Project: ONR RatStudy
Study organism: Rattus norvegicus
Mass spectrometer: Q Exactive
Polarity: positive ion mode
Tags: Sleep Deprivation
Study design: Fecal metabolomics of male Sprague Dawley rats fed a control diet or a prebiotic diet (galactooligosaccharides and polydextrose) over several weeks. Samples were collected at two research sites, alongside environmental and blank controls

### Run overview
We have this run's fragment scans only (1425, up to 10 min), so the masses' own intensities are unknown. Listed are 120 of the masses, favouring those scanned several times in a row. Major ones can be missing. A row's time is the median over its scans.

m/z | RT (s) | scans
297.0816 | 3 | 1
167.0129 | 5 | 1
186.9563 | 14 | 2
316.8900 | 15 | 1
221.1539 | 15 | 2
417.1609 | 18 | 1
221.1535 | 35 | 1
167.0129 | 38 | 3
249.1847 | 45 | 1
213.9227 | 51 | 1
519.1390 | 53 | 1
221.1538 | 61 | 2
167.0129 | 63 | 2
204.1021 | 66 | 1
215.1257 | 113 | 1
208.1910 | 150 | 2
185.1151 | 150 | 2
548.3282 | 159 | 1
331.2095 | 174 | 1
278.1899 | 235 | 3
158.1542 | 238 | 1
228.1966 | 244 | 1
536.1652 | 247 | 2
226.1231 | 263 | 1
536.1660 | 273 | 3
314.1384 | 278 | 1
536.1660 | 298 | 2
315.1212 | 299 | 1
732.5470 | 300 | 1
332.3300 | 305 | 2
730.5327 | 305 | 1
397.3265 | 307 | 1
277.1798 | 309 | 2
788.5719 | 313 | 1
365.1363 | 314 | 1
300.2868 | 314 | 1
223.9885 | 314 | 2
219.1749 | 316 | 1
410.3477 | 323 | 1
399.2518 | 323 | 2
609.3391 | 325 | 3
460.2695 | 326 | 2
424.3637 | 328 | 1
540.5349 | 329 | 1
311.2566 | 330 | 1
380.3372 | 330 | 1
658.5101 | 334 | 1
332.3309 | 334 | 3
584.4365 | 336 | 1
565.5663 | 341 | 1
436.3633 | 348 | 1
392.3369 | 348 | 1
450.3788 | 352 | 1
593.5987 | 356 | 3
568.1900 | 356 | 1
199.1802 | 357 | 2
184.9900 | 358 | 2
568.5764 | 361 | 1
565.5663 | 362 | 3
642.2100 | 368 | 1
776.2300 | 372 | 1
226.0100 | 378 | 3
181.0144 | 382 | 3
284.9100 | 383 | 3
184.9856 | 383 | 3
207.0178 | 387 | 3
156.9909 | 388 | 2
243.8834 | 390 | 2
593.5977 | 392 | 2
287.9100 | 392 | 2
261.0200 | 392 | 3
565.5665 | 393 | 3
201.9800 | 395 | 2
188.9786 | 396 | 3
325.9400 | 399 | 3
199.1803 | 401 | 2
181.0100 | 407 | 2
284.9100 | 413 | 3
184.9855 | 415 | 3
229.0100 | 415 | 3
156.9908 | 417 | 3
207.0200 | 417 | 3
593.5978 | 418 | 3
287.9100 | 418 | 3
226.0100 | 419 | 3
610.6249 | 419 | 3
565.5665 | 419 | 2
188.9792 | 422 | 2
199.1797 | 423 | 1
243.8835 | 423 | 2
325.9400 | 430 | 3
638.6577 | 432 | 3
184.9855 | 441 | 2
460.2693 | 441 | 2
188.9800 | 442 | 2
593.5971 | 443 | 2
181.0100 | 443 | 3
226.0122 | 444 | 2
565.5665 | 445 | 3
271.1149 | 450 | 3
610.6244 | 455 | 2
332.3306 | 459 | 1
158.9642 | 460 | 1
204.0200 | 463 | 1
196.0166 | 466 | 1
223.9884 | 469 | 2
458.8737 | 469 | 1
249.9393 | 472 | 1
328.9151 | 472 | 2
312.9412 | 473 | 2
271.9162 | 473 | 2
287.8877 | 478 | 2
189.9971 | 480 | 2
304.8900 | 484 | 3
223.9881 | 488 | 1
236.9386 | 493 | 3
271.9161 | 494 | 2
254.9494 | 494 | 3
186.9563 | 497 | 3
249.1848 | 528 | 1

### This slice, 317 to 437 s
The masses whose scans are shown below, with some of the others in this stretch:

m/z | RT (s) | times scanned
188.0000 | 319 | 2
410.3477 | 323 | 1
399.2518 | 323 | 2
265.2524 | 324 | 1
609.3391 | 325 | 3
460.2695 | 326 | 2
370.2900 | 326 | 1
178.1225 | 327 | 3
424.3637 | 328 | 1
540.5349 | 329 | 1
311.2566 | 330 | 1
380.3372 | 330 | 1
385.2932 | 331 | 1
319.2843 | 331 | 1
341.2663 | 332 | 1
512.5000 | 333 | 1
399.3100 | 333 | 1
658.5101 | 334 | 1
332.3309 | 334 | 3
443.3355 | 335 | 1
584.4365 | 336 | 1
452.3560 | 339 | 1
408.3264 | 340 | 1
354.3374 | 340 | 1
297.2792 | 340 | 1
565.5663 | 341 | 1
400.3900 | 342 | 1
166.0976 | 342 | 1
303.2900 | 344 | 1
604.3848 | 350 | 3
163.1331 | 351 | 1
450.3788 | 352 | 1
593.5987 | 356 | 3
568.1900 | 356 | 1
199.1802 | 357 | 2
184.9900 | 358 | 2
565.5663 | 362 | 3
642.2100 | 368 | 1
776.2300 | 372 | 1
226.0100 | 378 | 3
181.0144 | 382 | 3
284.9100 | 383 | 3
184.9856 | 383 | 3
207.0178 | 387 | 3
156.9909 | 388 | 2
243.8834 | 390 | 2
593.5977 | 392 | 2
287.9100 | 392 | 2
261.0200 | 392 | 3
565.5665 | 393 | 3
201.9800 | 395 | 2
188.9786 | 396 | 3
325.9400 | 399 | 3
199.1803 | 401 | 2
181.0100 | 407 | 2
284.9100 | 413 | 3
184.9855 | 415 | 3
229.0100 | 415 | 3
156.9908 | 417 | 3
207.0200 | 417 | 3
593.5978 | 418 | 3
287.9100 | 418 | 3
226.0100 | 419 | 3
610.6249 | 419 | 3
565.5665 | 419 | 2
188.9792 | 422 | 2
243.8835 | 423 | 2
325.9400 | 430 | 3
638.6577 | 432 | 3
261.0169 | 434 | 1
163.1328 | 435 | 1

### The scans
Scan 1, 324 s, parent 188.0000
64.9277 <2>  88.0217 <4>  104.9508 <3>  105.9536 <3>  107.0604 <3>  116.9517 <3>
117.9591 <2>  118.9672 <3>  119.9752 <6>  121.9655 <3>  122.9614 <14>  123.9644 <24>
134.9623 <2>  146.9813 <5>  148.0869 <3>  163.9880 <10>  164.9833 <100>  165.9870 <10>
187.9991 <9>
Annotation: Reads as inorganic or metal-containing ion. Confidence 0.80.

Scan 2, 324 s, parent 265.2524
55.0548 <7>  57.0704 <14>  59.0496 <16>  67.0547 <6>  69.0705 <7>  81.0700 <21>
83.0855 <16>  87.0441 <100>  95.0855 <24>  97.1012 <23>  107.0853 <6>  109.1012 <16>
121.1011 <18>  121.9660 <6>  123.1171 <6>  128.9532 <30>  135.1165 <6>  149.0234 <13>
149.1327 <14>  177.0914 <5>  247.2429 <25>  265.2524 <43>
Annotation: Best ion formula, uncertain: C18H33O+. Confidence 0.52.
Peak assignments:
  m/z 265.2524 C18H33O+ precursor
  m/z 247.2429 C18H31+ (loss of H2O)
  m/z 149.1327 C11H17+
  m/z 135.1165 C10H15+
  m/z 123.1171 C9H15+
  m/z 121.1011 C9H13+
  m/z 109.1012 C8H13+
  m/z 107.0853 C8H11+
  m/z 97.1012 C7H13+
  m/z 95.0855 C7H11+
  m/z 83.0855 C6H11+
  m/z 81.0700 C6H9+
  m/z 69.0705 C5H9+
  m/z 67.0547 C5H7+
  m/z 59.0496 C3H7O+
  m/z 57.0704 C4H9+
  m/z 55.0548 C4H7+

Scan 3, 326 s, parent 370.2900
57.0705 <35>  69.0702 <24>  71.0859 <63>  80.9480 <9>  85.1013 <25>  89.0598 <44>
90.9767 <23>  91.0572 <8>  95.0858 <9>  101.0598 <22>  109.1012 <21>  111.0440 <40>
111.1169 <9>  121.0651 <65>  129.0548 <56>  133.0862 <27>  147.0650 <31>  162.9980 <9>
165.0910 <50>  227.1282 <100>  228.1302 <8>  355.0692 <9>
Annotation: By mass alone: 133.0862 C6H13O3+, 121.0651 C8H9O+, 111.1169 C8H15+, 109.1012 C8H13+, 95.0858 C7H11+, 89.0598 C4H9O2+, 85.1013 C6H13+, 71.0859 C5H11+, 69.0702 C5H9+, 57.0705 C4H9+. Possible markers: 133.0862 (polyethylene glycol unit), 89.0598 (polyethylene glycol unit). No confident formula. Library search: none.

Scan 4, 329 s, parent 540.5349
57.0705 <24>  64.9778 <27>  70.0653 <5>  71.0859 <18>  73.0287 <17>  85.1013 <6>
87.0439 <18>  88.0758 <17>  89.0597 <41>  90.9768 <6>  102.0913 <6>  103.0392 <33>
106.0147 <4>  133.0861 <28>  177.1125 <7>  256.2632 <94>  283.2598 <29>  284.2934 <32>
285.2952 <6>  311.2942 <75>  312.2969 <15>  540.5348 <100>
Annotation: Best ion formula, uncertain: C34H70NO3+. Confidence 0.86.
Peak assignments:
  m/z 540.5348 C34H70NO3+ precursor
  m/z 311.2942 C20H39O2+
  m/z 284.2934 C18H38NO+
  m/z 256.2632 C16H34NO+
  m/z 103.0392 C4H7O3+
  m/z 102.0913 C5H12NO+
  m/z 88.0758 C4H10NO+
  m/z 87.0439 C4H7O2+
  m/z 85.1013 C6H13+
  m/z 73.0287 C3H5O2+
  m/z 71.0859 C5H11+
  m/z 70.0653 C4H8N+
  m/z 57.0705 C4H9+

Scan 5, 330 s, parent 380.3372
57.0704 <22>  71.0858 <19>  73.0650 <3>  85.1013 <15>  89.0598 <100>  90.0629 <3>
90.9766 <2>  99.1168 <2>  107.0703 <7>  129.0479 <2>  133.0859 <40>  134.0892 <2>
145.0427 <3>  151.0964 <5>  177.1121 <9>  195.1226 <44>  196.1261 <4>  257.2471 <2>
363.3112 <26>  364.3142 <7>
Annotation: [M+NH4]+ of C20H42O5; a weak lead is 3,6,9,12-Tetraoxatetracosan-1-ol, CCCCCCCCCCCCOCCOCCOCCOCCO or something close to it. Confidence 0.67.
Peak assignments:
  m/z 363.3112 C20H43O5+ (loss of NH3)
  m/z 195.1226 C8H19O5+
  m/z 151.0964 C6H15O4+
  m/z 107.0703 C4H11O3+
  m/z 85.1013 C6H13+
  m/z 71.0858 C5H11+
  m/z 57.0704 C4H9+

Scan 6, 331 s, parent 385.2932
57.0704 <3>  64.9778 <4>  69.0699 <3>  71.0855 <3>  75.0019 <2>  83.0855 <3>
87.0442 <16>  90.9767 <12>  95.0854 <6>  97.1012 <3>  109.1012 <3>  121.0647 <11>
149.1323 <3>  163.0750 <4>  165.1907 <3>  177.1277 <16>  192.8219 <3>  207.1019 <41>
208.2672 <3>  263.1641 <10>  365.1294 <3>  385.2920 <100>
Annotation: Comes out with scan 5, and together they fit one molecule, C20H42O5, as [M+NH4]+ there and [M+Na]+ here. From this scan alone: By mass alone: 149.1323 C11H17+, 109.1012 C8H13+, 97.1012 C7H13+, 95.0854 C7H11+, 87.0442 C4H7O2+, 83.0855 C6H11+, 71.0855 C5H11+, 69.0699 C5H9+, 57.0704 C4H9+. Formula candidates: C22H41O5+, score 0.13. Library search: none.

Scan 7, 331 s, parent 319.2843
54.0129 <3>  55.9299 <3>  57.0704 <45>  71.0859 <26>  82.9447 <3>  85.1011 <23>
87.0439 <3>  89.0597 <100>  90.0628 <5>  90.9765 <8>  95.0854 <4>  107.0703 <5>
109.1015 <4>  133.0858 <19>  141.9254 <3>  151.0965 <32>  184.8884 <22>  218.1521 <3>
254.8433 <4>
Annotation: Neutral formula C18H38O4 ([M+H]+); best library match Triethylene Glycol Monododecyl Ether, SMILES CCCCCCCCCCCCOCCOCCOCCO. The spectrum does not place double bonds or branches.
Peak assignments:
  m/z 151.0965 C6H15O4+
  m/z 107.0703 C4H11O3+
  m/z 85.1011 C6H13+
  m/z 71.0859 C5H11+
  m/z 57.0704 C4H9+

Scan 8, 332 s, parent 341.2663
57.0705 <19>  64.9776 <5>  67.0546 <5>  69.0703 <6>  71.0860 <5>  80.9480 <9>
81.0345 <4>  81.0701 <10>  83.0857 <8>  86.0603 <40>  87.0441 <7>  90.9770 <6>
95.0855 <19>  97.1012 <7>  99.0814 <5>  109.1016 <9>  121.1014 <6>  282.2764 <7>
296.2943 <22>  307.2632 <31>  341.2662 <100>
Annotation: Comes out with scan 7, and the two masses fit one molecule, C18H38O4, as [M+H]+ there and [M+Na]+ here. So this ion is probably C18H38NaO4+.

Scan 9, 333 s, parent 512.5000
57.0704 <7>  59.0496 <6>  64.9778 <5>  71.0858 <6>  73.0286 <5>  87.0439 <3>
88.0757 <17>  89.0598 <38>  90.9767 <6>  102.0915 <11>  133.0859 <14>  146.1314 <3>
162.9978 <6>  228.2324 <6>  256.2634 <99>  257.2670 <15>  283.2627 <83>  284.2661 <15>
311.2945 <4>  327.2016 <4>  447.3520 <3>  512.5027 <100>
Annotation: By mass alone: 89.0598 C4H9O2+, 88.0757 C4H10NO+, 73.0286 C3H5O2+, 71.0858 C5H11+, 59.0496 C3H7O+, 57.0704 C4H9+. Possible markers: 89.0598 (polyethylene glycol unit). No confident formula. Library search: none.

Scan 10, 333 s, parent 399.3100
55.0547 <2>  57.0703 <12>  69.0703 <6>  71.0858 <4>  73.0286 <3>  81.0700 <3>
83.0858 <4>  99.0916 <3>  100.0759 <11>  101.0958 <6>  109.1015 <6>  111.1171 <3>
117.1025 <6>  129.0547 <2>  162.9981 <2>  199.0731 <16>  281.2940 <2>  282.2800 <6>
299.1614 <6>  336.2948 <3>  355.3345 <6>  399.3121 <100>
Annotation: By mass alone: 117.1025 C5H13N2O+, 111.1171 C8H15+, 109.1015 C8H13+, 99.0916 C5H11N2+, 83.0858 C6H11+, 81.0700 C6H9+, 73.0286 C3H5O2+, 71.0858 C5H11+, 69.0703 C5H9+, 57.0703 C4H9+, 55.0547 C4H7+. No confident formula. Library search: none.

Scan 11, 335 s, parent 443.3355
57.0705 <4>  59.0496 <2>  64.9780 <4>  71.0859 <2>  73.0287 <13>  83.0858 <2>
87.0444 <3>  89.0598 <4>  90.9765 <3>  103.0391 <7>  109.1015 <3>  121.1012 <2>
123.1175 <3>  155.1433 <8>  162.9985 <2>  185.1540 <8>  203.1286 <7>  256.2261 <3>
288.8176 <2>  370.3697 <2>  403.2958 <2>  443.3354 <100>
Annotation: Ion C23H48NaO6+, likely [M+Na]+ of C23H48O6; structure open. This ion alone may not settle the call. Confidence 0.85.
Peak assignments:
  m/z 443.3354 C23H48NaO6+ precursor
  m/z 203.1286 C10H19O4+
  m/z 185.1540 C11H21O2+
  m/z 155.1433 C10H19O+
  m/z 123.1175 C9H15+
  m/z 121.1012 C9H13+
  m/z 109.1015 C8H13+
  m/z 103.0391 C4H7O3+
  m/z 87.0444 C4H7O2+
  m/z 83.0858 C6H11+
  m/z 73.0287 C3H5O2+
  m/z 71.0859 C5H11+
  m/z 59.0496 C3H7O+
  m/z 57.0705 C4H9+

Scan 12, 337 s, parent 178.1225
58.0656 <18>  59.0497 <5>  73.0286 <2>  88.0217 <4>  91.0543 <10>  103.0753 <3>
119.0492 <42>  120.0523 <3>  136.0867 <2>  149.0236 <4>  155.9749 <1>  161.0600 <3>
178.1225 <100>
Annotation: [M]+ of C11H16NO; best candidate, uncertain: trimethyl(phenacyl)azanium, C[N+](C)(C)CC(=O)c1ccccc1. Confidence 0.60.
Peak assignments:
  m/z 178.1225 C11H16NO+ precursor
  m/z 119.0492 C8H7O+ (loss of C3H9N)
  m/z 91.0543 C7H7+ (loss of C4H9NO)
  m/z 59.0497 C3H7O+
  m/z 58.0656 C3H8N+
Candidates for C11H16NO [M]+, with the chance of each:
  trimethyl(phenacyl)azanium, C[N+](C)(C)CC(=O)c1ccccc1 (60%)
  something else (40%)

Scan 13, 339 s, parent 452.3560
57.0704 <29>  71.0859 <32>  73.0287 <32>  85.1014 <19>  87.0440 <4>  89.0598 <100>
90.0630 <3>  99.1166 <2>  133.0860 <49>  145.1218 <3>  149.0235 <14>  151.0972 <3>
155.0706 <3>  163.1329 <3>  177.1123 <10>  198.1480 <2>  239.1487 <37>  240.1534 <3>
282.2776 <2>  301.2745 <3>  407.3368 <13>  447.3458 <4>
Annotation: Ion C23H50NO7+, likely [M+NH4]+ of C23H46O7; structure open. Confidence 0.86.
Peak assignments:
  m/z 407.3368 C22H47O6+ (loss of CH3NO)
  m/z 239.1487 C10H23O6+
  m/z 177.1123 C8H17O4+
  m/z 133.0860 C6H13O3+
  m/z 89.0598 C4H9O2+
  m/z 87.0440 C4H7O2+
  m/z 85.1014 C6H13+
  m/z 73.0287 C3H5O2+
  m/z 71.0859 C5H11+
  m/z 57.0704 C4H9+
Candidates for C23H46O7 [M+NH4]+, with the chance of each:
  CCCCCCCCCCCCOCCOCCOCCOCCOCCOC=O (in silico) (9%)
  C=CCCCCCCCCCOCCOCCOCCOCCOCCOCCO (7%)
  something else (84%)

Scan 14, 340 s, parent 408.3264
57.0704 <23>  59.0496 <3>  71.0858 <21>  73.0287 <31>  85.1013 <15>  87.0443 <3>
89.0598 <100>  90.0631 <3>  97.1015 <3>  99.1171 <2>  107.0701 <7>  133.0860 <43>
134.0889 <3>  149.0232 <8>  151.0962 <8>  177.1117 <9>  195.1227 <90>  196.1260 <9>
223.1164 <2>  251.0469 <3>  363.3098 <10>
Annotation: By mass alone: 107.0701 C4H11O3+, 89.0598 C4H9O2+, 85.1013 C6H13+, 73.0287 C3H5O2+, 71.0858 C5H11+, 57.0704 C4H9+. Possible markers: 89.0598 (polyethylene glycol unit). No confident formula. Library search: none.

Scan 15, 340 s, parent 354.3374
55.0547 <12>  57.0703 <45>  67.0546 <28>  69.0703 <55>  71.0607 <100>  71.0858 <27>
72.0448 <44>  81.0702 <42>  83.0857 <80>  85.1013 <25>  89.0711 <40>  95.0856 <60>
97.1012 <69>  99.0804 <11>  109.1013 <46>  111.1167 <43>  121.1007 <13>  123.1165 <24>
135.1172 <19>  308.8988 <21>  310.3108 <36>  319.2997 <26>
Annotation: The ion is C22H44NO2+. Confidence 1.00.
Peak assignments:
  m/z 319.2997 C22H39O+ (loss of H2O + NH3)
  m/z 310.3108 C20H40NO+ (loss of C2H4O)
  m/z 135.1172 C10H15+
  m/z 123.1165 C9H15+
  m/z 121.1007 C9H13+
  m/z 111.1167 C8H15+
  m/z 109.1013 C8H13+
  m/z 99.0804 C6H11O+
  m/z 97.1012 C7H13+
  m/z 95.0856 C7H11+
  m/z 85.1013 C6H13+
  m/z 83.0857 C6H11+
  m/z 81.0702 C6H9+
  m/z 72.0448 C3H6NO+
  m/z 71.0858 C5H11+
  m/z 69.0703 C5H9+
  m/z 67.0546 C5H7+
  m/z 57.0703 C4H9+
  m/z 55.0547 C4H7+

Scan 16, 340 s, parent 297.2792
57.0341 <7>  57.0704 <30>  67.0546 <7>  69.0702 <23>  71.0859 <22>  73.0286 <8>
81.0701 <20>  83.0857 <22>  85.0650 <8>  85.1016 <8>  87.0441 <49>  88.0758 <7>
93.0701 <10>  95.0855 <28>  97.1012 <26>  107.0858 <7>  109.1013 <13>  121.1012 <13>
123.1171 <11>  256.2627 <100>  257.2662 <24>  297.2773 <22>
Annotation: Ion C19H37O2+, likely [M+H]+ of C19H36O2; structure open. Confidence 0.77.
Peak assignments:
  m/z 297.2773 C19H37O2+ precursor
  m/z 123.1171 C9H15+
  m/z 121.1012 C9H13+
  m/z 109.1013 C8H13+
  m/z 107.0858 C8H11+
  m/z 97.1012 C7H13+
  m/z 95.0855 C7H11+
  m/z 93.0701 C7H9+
  m/z 87.0441 C4H7O2+
  m/z 85.1016 C6H13+
  m/z 85.0650 C5H9O+
  m/z 83.0857 C6H11+
  m/z 81.0701 C6H9+
  m/z 73.0286 C3H5O2+
  m/z 71.0859 C5H11+
  m/z 69.0702 C5H9+
  m/z 67.0546 C5H7+
  m/z 57.0704 C4H9+
  m/z 57.0341 C3H5O+

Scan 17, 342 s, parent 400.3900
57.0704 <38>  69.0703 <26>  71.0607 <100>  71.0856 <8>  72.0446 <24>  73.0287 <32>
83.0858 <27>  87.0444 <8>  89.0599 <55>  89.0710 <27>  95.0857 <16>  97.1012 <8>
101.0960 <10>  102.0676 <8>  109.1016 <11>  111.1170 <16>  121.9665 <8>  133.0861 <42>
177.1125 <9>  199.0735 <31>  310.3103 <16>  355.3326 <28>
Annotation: Precursor loses C2H7N to 355.3326. By mass alone: 111.1170 C8H15+, 109.1016 C8H13+, 97.1012 C7H13+, 95.0857 C7H11+, 89.0710 C3H9N2O+, 89.0599 C4H9O2+, 87.0444 C4H7O2+, 83.0858 C6H11+, 73.0287 C3H5O2+, 72.0446 C3H6NO+, 71.0856 C5H11+, 71.0607 C3H7N2+, 69.0703 C5H9+, 57.0704 C4H9+. Possible markers: 89.0599 (polyethylene glycol unit). No confident formula. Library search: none.

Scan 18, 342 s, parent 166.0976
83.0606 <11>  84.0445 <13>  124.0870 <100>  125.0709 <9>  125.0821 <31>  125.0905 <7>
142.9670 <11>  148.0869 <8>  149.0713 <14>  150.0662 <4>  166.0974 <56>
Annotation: Ion C8H12N3O+, likely [M+H]+ of C8H11N3O; structure open. Confidence 0.87.
Peak assignments:
  m/z 166.0974 C8H12N3O+ precursor
  m/z 150.0662 C7H8N3O+ (loss of CH4)
  m/z 149.0713 C8H9N2O+ (loss of NH3)
  m/z 148.0869 C8H10N3+ (loss of H2O)
  m/z 125.0709 C6H9N2O+ (loss of C2H3N)
  m/z 124.0870 C6H10N3+ (loss of C2H2O)
  m/z 84.0445 C4H6NO+ (loss of C4H6N2)
  m/z 83.0606 C4H7N2+ (loss of C4H5NO)
Candidates for C8H11N3O [M+H]+, with the chance of each:
  N-(2,5-dimethylpyrimidin-4-yl)acetamide, CC(=O)Nc1nc(C)ncc1C (in silico) (9%)
  CC(=O)Nc1cnc(C)nc1C (in silico) (4%)
  CC(=O)Nc1nc(C)cnc1C (in silico) (4%)
  something else (83%)

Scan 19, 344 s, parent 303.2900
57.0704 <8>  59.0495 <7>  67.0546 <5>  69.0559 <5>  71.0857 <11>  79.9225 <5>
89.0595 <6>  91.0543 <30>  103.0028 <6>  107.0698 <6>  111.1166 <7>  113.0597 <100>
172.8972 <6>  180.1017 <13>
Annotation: Best ion formula, uncertain: C18H39O3+.

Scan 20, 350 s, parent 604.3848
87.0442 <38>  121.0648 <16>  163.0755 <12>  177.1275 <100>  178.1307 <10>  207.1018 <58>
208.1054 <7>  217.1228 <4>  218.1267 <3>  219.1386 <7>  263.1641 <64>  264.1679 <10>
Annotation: [M+NH4]+ of C34H50O8, probably Cc1cc(CCC(=O)OCCOCCOCCOC(=O)CCc2cc(C)c(O)c(C(C)(C)C)c2)cc(C(C)(C)C)c1O. Confidence 0.85.
Peak assignments:
  m/z 263.1641 C16H23O3+
  m/z 219.1386 C14H19O2+
  m/z 207.1018 C12H15O3+
  m/z 177.1275 C12H17O+
  m/z 163.0755 C10H11O2+
  m/z 121.0648 C8H9O+
  m/z 87.0442 C4H7O2+
Candidates for C34H50O8 [M+NH4]+, with the chance of each:
  Cc1cc(CCC(=O)OCCOCCOCCOC(=O)CCc2cc(C)c(O)c(C(C)(C)C)c2)cc(C(C)(C)C)c1O (85%)
  something else (15%)

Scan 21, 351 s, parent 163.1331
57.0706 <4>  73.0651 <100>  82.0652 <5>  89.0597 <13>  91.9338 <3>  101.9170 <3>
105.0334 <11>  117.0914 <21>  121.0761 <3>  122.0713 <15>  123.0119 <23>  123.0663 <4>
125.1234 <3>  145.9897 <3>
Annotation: [M+H]+ of C8H18O3, probably Diethylene glycol diethyl ether, CCOCCOCCOCC. Confidence 0.79. Class: Organooxygen compounds.
Peak assignments:
  m/z 117.0914 C6H13O2+ (loss of C2H6O)
  m/z 89.0597 C4H9O2+ (loss of C4H10O)
  m/z 73.0651 C4H9O+ (loss of C4H10O2)
  m/z 57.0706 C4H9+
Candidates for C8H18O3 [M+H]+, with the chance of each:
  Diethylene glycol diethyl ether, CCOCCOCCOCC (79%)
  something else (21%)

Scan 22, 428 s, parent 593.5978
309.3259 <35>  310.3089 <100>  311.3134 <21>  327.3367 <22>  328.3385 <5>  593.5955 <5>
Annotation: [M+H]+ of C38H76N2O2; probably CCCCCCCCCCCCCCCCCC(=O)NCCNC(=O)CCCCCCCCCCCCCCCCC or a near isomer. Confidence 0.75.
Peak assignments:
  m/z 593.5955 C38H77N2O2+ precursor
  m/z 327.3367 C20H43N2O+
  m/z 310.3089 C20H40NO+
  m/z 309.3259 C20H41N2+

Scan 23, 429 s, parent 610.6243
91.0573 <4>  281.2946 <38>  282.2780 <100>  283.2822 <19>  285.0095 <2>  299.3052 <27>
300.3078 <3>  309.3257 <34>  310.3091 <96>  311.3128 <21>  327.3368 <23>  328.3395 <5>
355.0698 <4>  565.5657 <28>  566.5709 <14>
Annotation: Appears at about the same time as scan 22, and together they fit one molecule, C38H76N2O2, as [M+H]+ there and [M+NH4]+ here. That would make the ion C38H80N3O2+.
Peak assignments:
  m/z 565.5657 C36H73N2O2+ (loss of C2H7N)
  m/z 327.3368 C20H43N2O+
  m/z 310.3091 C20H40NO+
  m/z 309.3257 C20H41N2+
  m/z 299.3052 C18H39N2O+
  m/z 282.2780 C18H36NO+
  m/z 281.2946 C18H37N2+

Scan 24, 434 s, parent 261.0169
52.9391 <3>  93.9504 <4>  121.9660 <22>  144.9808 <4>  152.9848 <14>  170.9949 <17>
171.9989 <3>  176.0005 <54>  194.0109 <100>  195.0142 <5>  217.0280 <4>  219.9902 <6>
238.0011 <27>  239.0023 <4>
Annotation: Formula candidates: C8H9N2O6S+, score 0.48. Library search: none.

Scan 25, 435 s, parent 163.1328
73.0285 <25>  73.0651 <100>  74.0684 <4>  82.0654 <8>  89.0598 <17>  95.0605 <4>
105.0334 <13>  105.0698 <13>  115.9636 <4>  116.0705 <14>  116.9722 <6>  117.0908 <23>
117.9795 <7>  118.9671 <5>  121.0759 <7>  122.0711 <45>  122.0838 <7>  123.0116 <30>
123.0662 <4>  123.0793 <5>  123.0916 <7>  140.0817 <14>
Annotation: [M+H]+ of C8H18O3; best candidate, uncertain: Diethylene glycol diethyl ether, CCOCCOCCOCC. Confidence 0.69.
Peak assignments:
  m/z 117.0908 C6H13O2+ (loss of C2H6O)
  m/z 89.0598 C4H9O2+ (loss of C4H10O)
  m/z 73.0651 C4H9O+ (loss of C4H10O2)
  m/z 73.0285 C3H5O2+
Candidates for C8H18O3 [M+H]+, with the chance of each:
  Diethylene glycol diethyl ether, CCOCCOCCOCC (69%)
  something else (31%)

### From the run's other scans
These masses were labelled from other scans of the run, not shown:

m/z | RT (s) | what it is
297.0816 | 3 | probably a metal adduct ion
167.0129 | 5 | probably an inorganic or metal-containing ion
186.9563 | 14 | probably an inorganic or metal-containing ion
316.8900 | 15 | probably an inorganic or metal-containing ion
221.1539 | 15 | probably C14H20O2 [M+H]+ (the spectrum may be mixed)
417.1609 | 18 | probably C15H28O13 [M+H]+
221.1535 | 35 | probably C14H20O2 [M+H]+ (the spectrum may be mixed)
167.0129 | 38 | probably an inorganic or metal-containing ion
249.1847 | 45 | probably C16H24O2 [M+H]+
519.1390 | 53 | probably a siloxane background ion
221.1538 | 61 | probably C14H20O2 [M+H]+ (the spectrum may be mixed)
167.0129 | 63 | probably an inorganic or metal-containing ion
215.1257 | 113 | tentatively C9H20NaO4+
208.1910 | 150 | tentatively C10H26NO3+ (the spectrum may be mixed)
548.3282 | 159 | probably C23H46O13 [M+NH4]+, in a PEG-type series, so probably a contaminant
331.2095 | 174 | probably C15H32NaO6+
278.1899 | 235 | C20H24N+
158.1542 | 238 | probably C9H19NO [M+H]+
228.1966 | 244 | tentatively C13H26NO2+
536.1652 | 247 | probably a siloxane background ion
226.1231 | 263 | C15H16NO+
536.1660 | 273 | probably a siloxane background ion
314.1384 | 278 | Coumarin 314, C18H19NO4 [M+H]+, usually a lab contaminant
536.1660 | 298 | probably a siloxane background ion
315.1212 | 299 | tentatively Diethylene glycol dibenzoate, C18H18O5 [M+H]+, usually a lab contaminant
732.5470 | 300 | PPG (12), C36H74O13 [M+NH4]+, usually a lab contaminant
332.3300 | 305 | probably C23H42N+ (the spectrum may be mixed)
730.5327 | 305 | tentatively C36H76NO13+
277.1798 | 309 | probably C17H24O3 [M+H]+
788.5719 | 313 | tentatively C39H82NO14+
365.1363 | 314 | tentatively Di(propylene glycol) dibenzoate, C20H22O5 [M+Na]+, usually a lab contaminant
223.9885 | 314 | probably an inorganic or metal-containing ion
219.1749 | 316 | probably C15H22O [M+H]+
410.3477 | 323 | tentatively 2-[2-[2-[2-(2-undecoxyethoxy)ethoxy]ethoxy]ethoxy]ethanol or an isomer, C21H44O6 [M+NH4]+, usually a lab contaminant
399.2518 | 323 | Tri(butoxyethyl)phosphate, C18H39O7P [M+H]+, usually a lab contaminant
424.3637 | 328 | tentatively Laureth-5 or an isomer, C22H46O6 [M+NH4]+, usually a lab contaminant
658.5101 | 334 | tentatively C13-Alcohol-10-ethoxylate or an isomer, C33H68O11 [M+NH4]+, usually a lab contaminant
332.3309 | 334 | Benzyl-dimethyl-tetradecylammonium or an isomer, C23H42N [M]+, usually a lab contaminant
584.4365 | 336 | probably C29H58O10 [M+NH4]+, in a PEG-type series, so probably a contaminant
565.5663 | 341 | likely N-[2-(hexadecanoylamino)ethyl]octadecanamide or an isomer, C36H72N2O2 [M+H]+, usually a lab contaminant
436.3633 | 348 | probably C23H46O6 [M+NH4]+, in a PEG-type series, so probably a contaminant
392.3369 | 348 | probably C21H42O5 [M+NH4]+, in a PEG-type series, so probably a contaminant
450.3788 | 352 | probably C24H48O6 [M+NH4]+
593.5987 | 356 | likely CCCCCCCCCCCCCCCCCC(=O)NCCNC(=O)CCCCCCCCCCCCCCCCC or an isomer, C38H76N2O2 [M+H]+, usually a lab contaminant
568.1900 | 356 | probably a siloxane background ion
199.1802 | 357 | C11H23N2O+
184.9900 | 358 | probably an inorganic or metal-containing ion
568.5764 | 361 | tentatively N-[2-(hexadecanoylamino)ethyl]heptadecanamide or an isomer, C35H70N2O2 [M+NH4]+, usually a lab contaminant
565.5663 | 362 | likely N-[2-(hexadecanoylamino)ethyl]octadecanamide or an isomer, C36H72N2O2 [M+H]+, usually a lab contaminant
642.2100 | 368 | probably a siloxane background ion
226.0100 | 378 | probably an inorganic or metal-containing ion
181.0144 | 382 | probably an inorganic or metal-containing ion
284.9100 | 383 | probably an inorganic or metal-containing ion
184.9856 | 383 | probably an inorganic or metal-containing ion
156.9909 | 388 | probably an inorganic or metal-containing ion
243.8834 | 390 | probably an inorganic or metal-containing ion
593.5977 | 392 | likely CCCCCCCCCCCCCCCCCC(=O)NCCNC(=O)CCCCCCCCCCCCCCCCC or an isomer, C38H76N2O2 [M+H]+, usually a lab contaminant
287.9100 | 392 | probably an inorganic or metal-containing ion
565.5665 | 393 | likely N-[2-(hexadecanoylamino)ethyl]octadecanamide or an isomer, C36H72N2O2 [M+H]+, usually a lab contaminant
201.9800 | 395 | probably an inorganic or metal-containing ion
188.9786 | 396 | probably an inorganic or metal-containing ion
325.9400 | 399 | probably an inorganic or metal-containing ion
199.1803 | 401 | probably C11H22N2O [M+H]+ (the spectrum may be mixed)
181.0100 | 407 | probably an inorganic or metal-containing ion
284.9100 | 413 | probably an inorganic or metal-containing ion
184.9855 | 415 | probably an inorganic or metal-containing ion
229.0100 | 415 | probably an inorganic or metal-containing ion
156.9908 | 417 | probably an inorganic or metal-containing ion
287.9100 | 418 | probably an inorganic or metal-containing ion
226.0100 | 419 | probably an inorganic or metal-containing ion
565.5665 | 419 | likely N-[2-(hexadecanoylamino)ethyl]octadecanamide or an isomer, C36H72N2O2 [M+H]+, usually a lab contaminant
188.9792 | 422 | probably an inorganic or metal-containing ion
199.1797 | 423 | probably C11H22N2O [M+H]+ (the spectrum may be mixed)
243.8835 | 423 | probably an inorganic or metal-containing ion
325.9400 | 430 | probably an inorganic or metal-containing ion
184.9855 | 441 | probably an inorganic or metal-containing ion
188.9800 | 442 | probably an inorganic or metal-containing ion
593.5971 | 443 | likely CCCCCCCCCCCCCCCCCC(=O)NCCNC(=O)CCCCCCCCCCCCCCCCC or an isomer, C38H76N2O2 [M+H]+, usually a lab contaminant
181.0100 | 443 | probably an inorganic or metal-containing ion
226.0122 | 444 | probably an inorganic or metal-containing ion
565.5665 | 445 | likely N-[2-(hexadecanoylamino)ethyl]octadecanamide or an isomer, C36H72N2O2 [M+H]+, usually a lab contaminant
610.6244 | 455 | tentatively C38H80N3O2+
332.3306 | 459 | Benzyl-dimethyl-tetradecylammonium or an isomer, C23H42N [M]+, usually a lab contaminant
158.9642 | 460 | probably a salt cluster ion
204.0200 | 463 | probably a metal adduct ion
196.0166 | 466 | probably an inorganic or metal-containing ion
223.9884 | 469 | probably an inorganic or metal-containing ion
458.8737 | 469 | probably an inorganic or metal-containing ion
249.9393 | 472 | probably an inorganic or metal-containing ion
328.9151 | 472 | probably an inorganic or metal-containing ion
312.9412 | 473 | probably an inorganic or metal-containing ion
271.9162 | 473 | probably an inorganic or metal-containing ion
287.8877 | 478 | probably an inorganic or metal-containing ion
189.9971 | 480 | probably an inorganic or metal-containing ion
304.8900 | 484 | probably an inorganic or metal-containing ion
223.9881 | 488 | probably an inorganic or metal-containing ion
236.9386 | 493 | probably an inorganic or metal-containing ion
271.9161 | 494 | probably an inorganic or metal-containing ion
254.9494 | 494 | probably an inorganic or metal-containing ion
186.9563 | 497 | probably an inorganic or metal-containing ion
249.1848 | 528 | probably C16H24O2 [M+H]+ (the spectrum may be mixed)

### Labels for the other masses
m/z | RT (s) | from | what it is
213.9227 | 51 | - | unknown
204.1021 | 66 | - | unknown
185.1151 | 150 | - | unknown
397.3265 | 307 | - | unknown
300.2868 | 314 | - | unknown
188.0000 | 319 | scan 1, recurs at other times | probably an inorganic or metal-containing ion (perhaps background, or a peak's tail)
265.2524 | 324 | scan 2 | tentatively C18H33O+
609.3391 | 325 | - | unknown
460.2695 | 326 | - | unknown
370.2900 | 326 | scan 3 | unknown
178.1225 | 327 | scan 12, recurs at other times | tentatively trimethyl(phenacyl)azanium, C11H16NO [M]+ (perhaps background, or a peak's tail)
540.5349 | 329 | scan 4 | tentatively C34H70NO3+
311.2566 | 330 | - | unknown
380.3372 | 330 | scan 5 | tentatively 3,6,9,12-Tetraoxatetracosan-1-ol or an isomer, C20H42O5 [M+NH4]+, usually a lab contaminant
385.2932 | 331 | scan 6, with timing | probably [M+Na]+ of the molecule that gives 380.3372 (tentatively 3,6,9,12-Tetraoxatetracosan-1-ol or an isomer), usually a lab contaminant
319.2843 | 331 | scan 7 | putatively Triethylene Glycol Monododecyl Ether or an isomer, C18H38O4 [M+H]+, usually a lab contaminant
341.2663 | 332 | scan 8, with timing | probably [M+Na]+ of the molecule that gives 319.2843 (putatively Triethylene Glycol Monododecyl Ether or an isomer), usually a lab contaminant
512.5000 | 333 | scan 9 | unknown
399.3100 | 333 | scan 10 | unknown
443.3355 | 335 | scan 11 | probably C23H48O6 [M+Na]+
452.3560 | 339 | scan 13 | probably C23H46O7 [M+NH4]+, in a PEG-type series, so probably a contaminant
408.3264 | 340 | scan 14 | unknown
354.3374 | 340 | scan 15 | C22H44NO2+
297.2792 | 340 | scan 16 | probably C19H36O2 [M+H]+
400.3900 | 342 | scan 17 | unknown
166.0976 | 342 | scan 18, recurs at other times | probably C8H11N3O [M+H]+ (perhaps background, or a peak's tail)
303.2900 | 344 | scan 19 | tentatively C18H39O3+
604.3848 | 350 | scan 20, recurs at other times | likely Cc1cc(CCC(=O)OCCOCCOCCOC(=O)CCc2cc(C)c(O)c(C(C)(C)C)c2)cc(C(C)(C)C)c1O, C34H50O8 [M+NH4]+, usually a lab contaminant (perhaps background, or a peak's tail)
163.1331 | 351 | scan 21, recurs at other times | likely Diethylene glycol diethyl ether, C8H18O3 [M+H]+, usually a lab contaminant (perhaps background, or a peak's tail)
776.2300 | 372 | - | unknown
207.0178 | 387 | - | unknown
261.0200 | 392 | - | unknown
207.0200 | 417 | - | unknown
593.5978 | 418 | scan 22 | likely CCCCCCCCCCCCCCCCCC(=O)NCCNC(=O)CCCCCCCCCCCCCCCCC or an isomer, C38H76N2O2 [M+H]+, usually a lab contaminant
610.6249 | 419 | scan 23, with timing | probably [M+NH4]+ of the molecule that gives 593.5978 (C38H76N2O2), usually a lab contaminant
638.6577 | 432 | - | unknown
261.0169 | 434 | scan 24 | unknown
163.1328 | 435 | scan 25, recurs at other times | tentatively Diethylene glycol diethyl ether, C8H18O3 [M+H]+, usually a lab contaminant (perhaps background, or a peak's tail)
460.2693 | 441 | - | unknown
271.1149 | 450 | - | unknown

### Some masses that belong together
- At 330 s, 2 masses probably come from one molecule, tentatively 3,6,9,12-Tetraoxatetracosan-1-ol or an isomer (C20H42O5), usually a lab contaminant: 380.3372 [M+NH4]+ and 385.2932 [M+Na]+.
- At 331 s, 2 masses probably come from one molecule, putatively Triethylene Glycol Monododecyl Ether or an isomer (C18H38O4), usually a lab contaminant: 319.2843 [M+H]+ and 341.2663 [M+Na]+.
- At 418 s, 2 masses probably come from one molecule, likely CCCCCCCCCCCCCCCCCC(=O)NCCNC(=O)CCCCCCCCCCCCCCCCC or an isomer (C38H76N2O2), usually a lab contaminant: 593.5978 [M+H]+ and 610.6249 [M+NH4]+.